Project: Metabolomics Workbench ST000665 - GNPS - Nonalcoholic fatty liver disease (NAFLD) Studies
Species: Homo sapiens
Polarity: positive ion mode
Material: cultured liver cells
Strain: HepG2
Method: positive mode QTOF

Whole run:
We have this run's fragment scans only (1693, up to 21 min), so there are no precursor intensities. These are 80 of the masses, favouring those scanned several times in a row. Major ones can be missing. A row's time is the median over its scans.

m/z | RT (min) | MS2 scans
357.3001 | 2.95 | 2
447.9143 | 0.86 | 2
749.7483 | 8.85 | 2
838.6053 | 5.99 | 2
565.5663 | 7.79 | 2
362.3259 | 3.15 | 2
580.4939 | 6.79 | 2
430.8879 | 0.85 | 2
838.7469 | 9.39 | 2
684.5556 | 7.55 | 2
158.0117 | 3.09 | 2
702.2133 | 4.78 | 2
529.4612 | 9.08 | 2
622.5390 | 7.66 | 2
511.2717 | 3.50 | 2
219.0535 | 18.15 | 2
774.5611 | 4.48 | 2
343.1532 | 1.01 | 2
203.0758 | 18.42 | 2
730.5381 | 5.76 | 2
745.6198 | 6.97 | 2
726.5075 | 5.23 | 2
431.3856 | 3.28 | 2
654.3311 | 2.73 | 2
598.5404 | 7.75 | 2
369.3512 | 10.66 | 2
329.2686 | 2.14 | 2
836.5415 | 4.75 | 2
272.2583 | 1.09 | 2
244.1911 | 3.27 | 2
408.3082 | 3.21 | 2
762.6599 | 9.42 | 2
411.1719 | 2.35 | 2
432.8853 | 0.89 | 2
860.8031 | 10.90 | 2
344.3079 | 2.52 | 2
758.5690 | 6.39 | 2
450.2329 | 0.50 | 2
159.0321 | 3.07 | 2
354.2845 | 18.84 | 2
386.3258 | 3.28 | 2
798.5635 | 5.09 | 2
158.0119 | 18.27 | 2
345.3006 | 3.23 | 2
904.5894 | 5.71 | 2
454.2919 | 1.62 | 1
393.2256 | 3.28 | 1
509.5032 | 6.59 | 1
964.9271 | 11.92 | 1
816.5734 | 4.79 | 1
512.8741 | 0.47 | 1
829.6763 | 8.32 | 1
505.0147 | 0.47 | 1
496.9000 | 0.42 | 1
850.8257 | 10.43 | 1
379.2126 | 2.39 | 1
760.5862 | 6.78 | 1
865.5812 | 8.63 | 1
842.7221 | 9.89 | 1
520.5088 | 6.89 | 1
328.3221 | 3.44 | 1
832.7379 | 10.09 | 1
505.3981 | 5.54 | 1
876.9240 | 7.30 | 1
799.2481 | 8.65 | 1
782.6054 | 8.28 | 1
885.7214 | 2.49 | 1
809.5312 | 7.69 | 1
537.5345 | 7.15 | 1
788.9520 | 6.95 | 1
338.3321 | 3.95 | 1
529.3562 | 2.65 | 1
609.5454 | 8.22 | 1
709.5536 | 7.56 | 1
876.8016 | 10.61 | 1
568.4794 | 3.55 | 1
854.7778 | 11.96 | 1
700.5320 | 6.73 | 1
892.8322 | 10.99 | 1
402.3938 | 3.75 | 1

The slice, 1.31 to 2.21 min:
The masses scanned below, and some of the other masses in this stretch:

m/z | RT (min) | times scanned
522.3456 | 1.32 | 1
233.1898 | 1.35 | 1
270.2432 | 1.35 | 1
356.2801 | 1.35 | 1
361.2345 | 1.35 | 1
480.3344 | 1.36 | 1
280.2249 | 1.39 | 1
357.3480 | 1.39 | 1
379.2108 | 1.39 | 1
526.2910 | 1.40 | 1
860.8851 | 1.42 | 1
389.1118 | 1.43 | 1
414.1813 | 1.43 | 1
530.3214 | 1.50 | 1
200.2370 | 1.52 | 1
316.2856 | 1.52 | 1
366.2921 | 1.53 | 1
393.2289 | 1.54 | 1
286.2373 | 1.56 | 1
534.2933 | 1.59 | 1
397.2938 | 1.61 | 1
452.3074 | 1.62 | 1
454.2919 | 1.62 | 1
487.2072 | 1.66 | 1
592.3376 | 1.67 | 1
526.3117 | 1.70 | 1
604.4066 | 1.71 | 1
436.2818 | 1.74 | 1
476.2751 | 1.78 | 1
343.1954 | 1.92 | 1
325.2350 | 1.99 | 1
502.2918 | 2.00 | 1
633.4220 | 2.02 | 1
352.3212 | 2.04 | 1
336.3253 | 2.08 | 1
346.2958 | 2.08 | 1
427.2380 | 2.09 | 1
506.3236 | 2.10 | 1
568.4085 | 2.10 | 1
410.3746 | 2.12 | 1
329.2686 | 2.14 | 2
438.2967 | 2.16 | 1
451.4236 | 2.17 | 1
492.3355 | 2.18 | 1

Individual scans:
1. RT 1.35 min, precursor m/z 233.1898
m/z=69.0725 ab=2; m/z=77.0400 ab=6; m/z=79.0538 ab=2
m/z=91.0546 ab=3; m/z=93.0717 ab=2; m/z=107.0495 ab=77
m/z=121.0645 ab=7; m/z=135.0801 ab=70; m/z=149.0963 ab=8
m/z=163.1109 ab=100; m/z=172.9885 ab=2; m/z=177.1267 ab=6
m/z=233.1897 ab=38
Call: Composition C16H25O+; not identified further. (p = 1.00).
Assigned peaks:
- 233.1897 precursor
- 177.1267 C12H17O+ (loss of C4H8)
- 149.0963 C10H13O+ (loss of C6H12)
- 135.0801 C9H11O+ (loss of C7H14)
- 121.0645 C8H9O+
- 107.0495 C7H7O+

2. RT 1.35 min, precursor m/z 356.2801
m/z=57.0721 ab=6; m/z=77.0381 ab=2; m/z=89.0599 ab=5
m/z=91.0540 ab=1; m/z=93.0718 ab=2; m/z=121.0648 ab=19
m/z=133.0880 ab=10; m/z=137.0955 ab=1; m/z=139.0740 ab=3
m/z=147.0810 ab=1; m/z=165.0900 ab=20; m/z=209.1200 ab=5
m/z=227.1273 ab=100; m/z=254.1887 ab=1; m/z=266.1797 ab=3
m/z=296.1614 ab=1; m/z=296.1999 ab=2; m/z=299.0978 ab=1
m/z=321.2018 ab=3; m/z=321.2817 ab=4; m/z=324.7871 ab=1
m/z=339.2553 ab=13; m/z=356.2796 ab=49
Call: Tentatively CC(C)(C)CC(C)(C)c1ccc(OCCOCCOCCO)cc1 (C20H34O4, [M+NH4]+). (p = 0.63).
Assigned peaks:
- 356.2796 precursor
- 339.2553 C20H35O4+ (loss of NH3)
- 227.1273 C12H19O4+
- 121.0648 C8H9O+
Structure candidates for C20H34O4 [M+NH4]+, most likely first:
- CC(C)(C)CC(C)(C)c1ccc(OCCOCCOCCO)cc1: 63%
- CCCCCC(C)(C)c1ccc(OCCOCCOCCO)cc1: 6%
- something else: 31%

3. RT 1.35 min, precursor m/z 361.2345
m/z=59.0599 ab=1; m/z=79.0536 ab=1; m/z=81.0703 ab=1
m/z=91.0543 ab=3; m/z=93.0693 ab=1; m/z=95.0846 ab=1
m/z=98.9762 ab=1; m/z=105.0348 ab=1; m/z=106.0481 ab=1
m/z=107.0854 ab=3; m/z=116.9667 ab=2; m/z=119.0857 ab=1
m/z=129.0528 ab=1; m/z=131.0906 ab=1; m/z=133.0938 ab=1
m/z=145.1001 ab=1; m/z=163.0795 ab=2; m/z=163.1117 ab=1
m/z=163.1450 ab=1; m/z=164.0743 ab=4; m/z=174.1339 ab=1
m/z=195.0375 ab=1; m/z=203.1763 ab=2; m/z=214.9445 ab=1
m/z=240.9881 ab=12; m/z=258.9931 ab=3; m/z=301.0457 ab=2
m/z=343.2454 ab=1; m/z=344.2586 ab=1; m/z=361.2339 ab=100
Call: Elutes with scan 2, and the two masses fit one molecule, C20H34O4, as [M+NH4]+ there and [M+Na]+ here. The ion is then C20H34NaO4+.

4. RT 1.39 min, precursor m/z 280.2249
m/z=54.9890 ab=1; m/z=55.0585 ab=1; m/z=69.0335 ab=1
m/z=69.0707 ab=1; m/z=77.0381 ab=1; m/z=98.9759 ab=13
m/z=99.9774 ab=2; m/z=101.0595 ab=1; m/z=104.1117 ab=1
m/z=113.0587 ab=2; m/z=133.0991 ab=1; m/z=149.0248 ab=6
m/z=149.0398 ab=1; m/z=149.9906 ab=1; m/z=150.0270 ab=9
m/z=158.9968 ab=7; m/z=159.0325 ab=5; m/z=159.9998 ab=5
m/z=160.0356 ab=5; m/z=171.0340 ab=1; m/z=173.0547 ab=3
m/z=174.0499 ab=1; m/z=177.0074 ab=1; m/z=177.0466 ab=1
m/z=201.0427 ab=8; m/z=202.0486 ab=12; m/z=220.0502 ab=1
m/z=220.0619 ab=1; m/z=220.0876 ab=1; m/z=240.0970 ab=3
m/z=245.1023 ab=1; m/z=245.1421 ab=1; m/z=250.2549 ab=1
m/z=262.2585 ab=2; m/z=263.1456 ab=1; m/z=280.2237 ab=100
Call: By mass alone: 77.0381 C6H5+, 69.0707 C5H9+. Formula: undetermined. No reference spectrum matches.

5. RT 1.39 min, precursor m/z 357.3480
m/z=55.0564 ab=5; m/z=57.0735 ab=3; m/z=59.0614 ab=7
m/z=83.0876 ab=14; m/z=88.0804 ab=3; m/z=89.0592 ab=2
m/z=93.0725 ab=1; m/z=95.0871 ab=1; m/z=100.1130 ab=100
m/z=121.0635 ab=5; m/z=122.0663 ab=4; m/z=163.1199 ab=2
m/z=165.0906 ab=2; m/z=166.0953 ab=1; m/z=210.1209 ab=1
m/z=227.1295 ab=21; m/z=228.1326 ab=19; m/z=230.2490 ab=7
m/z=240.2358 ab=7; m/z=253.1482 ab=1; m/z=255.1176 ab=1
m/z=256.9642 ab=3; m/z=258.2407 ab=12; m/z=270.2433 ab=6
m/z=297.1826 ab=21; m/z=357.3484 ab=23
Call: By mass alone: 100.1130 C6H14N+, 59.0614 C2H7N2+. Candidate ion formulas, none certain: C21H45N2O2+, score 0.18. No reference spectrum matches.

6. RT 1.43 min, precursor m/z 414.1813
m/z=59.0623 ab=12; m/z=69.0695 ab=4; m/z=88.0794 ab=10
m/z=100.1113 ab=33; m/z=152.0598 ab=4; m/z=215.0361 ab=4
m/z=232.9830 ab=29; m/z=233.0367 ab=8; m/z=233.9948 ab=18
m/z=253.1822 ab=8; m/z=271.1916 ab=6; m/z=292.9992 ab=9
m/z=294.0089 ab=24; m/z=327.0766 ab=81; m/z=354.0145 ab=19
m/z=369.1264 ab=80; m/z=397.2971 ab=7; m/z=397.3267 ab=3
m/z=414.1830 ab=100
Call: By mass alone: 100.1113 C6H14N+, 69.0695 C5H9+. Formula: undetermined. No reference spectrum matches.

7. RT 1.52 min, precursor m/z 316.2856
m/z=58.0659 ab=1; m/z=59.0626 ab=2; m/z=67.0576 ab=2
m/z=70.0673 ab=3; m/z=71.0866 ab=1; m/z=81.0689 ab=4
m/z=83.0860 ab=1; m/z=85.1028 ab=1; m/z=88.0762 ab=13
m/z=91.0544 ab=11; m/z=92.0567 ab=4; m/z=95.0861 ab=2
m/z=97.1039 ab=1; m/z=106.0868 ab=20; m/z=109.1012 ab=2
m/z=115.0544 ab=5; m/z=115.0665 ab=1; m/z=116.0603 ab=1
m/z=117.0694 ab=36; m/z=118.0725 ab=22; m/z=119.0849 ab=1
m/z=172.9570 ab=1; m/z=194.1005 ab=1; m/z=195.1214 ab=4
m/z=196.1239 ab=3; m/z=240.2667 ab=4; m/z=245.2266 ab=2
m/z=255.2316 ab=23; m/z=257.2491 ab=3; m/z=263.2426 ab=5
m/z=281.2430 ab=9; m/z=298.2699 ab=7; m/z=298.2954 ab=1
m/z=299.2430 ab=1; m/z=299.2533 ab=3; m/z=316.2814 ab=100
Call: By mass alone: 115.0544 C9H7+, 109.1012 C8H13+, 106.0868 C4H12NO2+, 95.0861 C7H11+, 91.0544 C7H7+, 88.0762 C4H10NO+. Commonly read as 91.0544 (benzyl or tropylium), though other structures fit. Formula: undetermined. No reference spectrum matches.

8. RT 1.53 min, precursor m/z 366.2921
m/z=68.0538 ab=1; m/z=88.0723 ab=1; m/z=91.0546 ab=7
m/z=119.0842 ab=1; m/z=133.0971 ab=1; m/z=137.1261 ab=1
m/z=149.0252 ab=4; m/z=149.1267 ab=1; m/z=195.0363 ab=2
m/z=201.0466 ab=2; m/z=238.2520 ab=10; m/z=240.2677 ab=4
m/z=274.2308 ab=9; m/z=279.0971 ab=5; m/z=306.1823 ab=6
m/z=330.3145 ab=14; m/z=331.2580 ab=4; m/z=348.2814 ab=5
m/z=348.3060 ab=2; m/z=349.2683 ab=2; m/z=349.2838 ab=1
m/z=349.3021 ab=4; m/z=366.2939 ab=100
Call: Ion formula probably C23H41ClN+. (p = 0.62).
Assigned peaks:
- 366.2939 precursor
- 349.2683 C23H38Cl+ (loss of NH3)
- 330.3145 C23H40N+ (loss of HCl)
- 274.2308 C16H33ClN+ (loss of C7H8)
- 240.2677 C16H34N+
- 238.2520 C16H32N+
- 91.0546 C7H7+

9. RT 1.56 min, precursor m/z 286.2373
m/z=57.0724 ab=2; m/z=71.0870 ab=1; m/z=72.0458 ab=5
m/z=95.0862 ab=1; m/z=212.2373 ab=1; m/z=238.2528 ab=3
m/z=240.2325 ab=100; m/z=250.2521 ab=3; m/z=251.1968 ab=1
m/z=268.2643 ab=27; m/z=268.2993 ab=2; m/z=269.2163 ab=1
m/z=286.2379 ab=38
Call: Ion C16H32NO3+, likely [M+H]+ of C16H31NO3; structure open. (p = 0.87).
Assigned peaks:
- 286.2379 precursor
- 240.2325 C15H30NO+ (loss of CH2O2)
Structure candidates for C16H31NO3 [M+H]+, most likely first:
- CCCCCCCCCCCN1CC(O)CC1C(=O)O: 41%
- 5-oxo-5-(undecylamino)pentanoic acid, CCCCCCCCCCCNC(=O)CCCC(=O)O: 5%
- 14-(dimethylamino)-14-oxotetradecanoic acid, CN(C)C(=O)CCCCCCCCCCCCC(=O)O: 5%
- something else: 49%

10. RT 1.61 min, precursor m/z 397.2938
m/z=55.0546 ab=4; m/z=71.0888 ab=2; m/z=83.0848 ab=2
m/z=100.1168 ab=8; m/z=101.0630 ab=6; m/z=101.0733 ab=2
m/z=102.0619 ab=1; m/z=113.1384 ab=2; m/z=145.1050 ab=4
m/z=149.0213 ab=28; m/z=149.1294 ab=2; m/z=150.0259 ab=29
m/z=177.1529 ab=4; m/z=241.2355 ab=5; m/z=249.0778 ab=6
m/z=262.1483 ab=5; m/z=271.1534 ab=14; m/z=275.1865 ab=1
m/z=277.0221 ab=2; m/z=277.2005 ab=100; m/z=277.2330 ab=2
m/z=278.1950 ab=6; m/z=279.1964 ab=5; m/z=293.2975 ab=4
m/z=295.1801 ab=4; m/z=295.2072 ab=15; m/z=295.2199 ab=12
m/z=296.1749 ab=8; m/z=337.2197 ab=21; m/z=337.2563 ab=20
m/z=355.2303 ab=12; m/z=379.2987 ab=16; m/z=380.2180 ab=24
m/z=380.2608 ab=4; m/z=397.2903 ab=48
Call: Ion formula probably C23H41O5+. This scan alone may not settle the call.

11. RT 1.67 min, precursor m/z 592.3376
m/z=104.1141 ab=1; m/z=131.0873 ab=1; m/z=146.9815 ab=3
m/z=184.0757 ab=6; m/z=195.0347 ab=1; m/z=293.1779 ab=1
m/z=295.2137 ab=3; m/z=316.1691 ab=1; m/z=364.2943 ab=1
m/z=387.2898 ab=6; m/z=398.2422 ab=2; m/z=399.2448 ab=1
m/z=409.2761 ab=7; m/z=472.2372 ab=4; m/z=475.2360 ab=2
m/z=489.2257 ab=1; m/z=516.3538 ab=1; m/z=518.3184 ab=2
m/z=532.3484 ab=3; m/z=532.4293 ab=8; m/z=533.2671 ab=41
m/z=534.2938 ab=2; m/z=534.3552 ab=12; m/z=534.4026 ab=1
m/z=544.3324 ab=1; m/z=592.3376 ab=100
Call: Probably LPC 22:5, C30H52NO7P, as [M+Na]+. (p = 0.73).
Assigned peaks:
- 592.3376 precursor
- 533.2671 C27H43NaO7P+ (loss of C3H9N)
- 409.2761 C27H37O3+
- 184.0757 C12H10NO+
- 146.9815 C2H5NaO4P+

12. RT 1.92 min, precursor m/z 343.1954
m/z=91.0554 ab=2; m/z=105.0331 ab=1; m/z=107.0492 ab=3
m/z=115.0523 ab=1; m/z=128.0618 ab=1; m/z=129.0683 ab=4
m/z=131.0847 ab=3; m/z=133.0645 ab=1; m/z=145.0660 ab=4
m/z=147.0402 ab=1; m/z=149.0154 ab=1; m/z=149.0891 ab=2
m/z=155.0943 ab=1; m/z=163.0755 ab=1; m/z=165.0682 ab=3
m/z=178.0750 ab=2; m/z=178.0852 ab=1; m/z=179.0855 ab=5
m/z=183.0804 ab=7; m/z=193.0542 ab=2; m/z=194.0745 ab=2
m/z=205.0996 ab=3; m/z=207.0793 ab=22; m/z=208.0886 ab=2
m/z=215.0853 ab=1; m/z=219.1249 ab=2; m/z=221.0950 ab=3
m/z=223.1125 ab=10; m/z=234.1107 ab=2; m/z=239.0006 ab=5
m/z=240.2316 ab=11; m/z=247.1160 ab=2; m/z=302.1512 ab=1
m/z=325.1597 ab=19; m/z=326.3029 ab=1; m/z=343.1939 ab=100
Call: By mass alone: 91.0554 C7H7+. Formula: undetermined. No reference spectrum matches.

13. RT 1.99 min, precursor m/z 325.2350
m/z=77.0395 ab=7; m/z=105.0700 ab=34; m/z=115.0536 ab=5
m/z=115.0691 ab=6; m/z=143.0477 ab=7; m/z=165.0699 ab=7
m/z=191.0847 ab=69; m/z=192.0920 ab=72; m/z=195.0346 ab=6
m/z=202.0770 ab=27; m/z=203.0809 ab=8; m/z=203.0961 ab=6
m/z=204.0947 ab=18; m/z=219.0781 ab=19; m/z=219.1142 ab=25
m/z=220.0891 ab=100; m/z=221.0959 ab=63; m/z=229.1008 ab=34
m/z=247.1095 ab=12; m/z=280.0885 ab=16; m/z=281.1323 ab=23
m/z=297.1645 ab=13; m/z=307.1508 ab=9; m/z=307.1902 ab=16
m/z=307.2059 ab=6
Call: Ion formula probably C17H34NaO4+. This ion alone may not settle the call.

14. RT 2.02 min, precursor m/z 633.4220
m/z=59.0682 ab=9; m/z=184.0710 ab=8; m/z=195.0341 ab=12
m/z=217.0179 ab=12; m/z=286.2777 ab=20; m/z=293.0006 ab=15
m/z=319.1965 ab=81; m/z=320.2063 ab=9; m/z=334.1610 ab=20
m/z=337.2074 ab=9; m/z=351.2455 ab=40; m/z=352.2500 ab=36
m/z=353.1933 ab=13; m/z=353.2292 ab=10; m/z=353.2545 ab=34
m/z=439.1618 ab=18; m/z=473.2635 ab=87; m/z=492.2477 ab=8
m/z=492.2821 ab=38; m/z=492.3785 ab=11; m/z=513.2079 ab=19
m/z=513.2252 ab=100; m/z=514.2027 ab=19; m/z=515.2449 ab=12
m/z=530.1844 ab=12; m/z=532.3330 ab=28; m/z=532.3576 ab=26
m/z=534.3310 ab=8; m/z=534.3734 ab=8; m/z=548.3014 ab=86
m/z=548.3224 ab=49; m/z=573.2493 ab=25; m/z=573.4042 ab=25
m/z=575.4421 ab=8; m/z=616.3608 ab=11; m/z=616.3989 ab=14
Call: Losses from the precursor: NH3 to 616.3989, C2H4O2 to 573.4042. Formula: undetermined. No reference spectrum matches.

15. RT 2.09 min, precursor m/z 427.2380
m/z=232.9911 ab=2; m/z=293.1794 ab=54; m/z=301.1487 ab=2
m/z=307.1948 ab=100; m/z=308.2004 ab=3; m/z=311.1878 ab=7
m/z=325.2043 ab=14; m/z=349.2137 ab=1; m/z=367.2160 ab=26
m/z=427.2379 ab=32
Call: Losses from the precursor: C2H4O2 to 367.2160. Candidate ion formulas, none certain: C19H41O6P2+, score 0.24. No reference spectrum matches.

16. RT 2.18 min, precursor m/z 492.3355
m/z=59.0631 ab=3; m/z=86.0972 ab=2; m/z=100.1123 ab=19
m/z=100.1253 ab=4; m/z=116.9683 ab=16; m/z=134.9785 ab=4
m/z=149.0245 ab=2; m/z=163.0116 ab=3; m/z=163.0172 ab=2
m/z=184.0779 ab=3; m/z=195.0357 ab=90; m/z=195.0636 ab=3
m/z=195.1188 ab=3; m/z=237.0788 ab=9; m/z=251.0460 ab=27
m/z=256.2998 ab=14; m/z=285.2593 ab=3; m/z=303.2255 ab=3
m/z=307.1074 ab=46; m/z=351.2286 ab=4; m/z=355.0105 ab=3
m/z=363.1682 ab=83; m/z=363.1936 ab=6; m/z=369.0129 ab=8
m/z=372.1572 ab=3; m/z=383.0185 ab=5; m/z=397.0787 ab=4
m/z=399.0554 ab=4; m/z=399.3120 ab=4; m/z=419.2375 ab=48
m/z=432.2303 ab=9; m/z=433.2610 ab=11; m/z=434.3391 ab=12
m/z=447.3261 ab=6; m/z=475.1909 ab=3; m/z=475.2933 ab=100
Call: Losses from the precursor: C3H9N to 433.2610. By mass alone: 100.1123 C6H14N+. Formula: undetermined. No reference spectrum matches.

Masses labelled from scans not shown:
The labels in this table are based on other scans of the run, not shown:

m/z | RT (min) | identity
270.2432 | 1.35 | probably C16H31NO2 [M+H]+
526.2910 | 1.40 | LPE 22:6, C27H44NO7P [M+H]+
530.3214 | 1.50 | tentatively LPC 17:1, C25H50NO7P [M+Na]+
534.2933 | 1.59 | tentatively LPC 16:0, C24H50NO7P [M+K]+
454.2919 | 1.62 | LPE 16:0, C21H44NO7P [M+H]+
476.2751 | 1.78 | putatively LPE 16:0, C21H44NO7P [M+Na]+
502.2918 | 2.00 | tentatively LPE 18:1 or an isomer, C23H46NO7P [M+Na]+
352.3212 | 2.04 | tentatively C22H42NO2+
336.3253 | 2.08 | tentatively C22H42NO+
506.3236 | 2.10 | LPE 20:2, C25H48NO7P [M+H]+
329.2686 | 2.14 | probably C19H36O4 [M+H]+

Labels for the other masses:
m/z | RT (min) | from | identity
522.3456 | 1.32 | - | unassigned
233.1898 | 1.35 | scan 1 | C16H25O+
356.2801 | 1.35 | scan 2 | tentatively CC(C)(C)CC(C)(C)c1ccc(OCCOCCOCCO)cc1, C20H34O4 [M+NH4]+, usually a lab contaminant
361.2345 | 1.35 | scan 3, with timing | probably [M+Na]+ of the molecule that gives 356.2801 (tentatively CC(C)(C)CC(C)(C)c1ccc(OCCOCCOCCO)cc1), usually a lab contaminant
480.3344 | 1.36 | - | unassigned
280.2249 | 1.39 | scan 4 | unassigned
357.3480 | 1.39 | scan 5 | unassigned
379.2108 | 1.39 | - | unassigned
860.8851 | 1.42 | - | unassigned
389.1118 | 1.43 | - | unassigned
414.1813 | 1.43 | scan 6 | unassigned
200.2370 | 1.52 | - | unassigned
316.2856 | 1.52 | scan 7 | unassigned
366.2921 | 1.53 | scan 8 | tentatively C23H41ClN+
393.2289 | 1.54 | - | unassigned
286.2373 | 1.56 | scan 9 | probably C16H31NO3 [M+H]+
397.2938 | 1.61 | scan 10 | tentatively C23H41O5+
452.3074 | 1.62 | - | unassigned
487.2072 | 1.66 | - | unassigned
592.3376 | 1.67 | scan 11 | likely LPC 22:5, C30H52NO7P [M+Na]+
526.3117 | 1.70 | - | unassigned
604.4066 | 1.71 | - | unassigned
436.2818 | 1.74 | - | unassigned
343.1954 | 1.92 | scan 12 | unassigned
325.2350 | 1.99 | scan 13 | tentatively C17H34NaO4+
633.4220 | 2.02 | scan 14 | unassigned
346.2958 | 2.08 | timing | probably [M+NH4]+ of the molecule that gives 329.2686 (C19H36O4)
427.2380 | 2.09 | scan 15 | unassigned
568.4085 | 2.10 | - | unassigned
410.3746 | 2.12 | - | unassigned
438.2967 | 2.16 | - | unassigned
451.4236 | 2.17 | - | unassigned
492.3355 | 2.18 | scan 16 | unassigned

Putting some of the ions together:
- At 1.35 min, 2 masses probably come from one molecule, tentatively CC(C)(C)CC(C)(C)c1ccc(OCCOCCOCCO)cc1 (C20H34O4), usually a lab contaminant: 356.2801 [M+NH4]+ and 361.2345 [M+Na]+.
- At 2.14 min, 2 masses probably come from one molecule, C19H36O4: 329.2686 [M+H]+ and 346.2958 [M+NH4]+.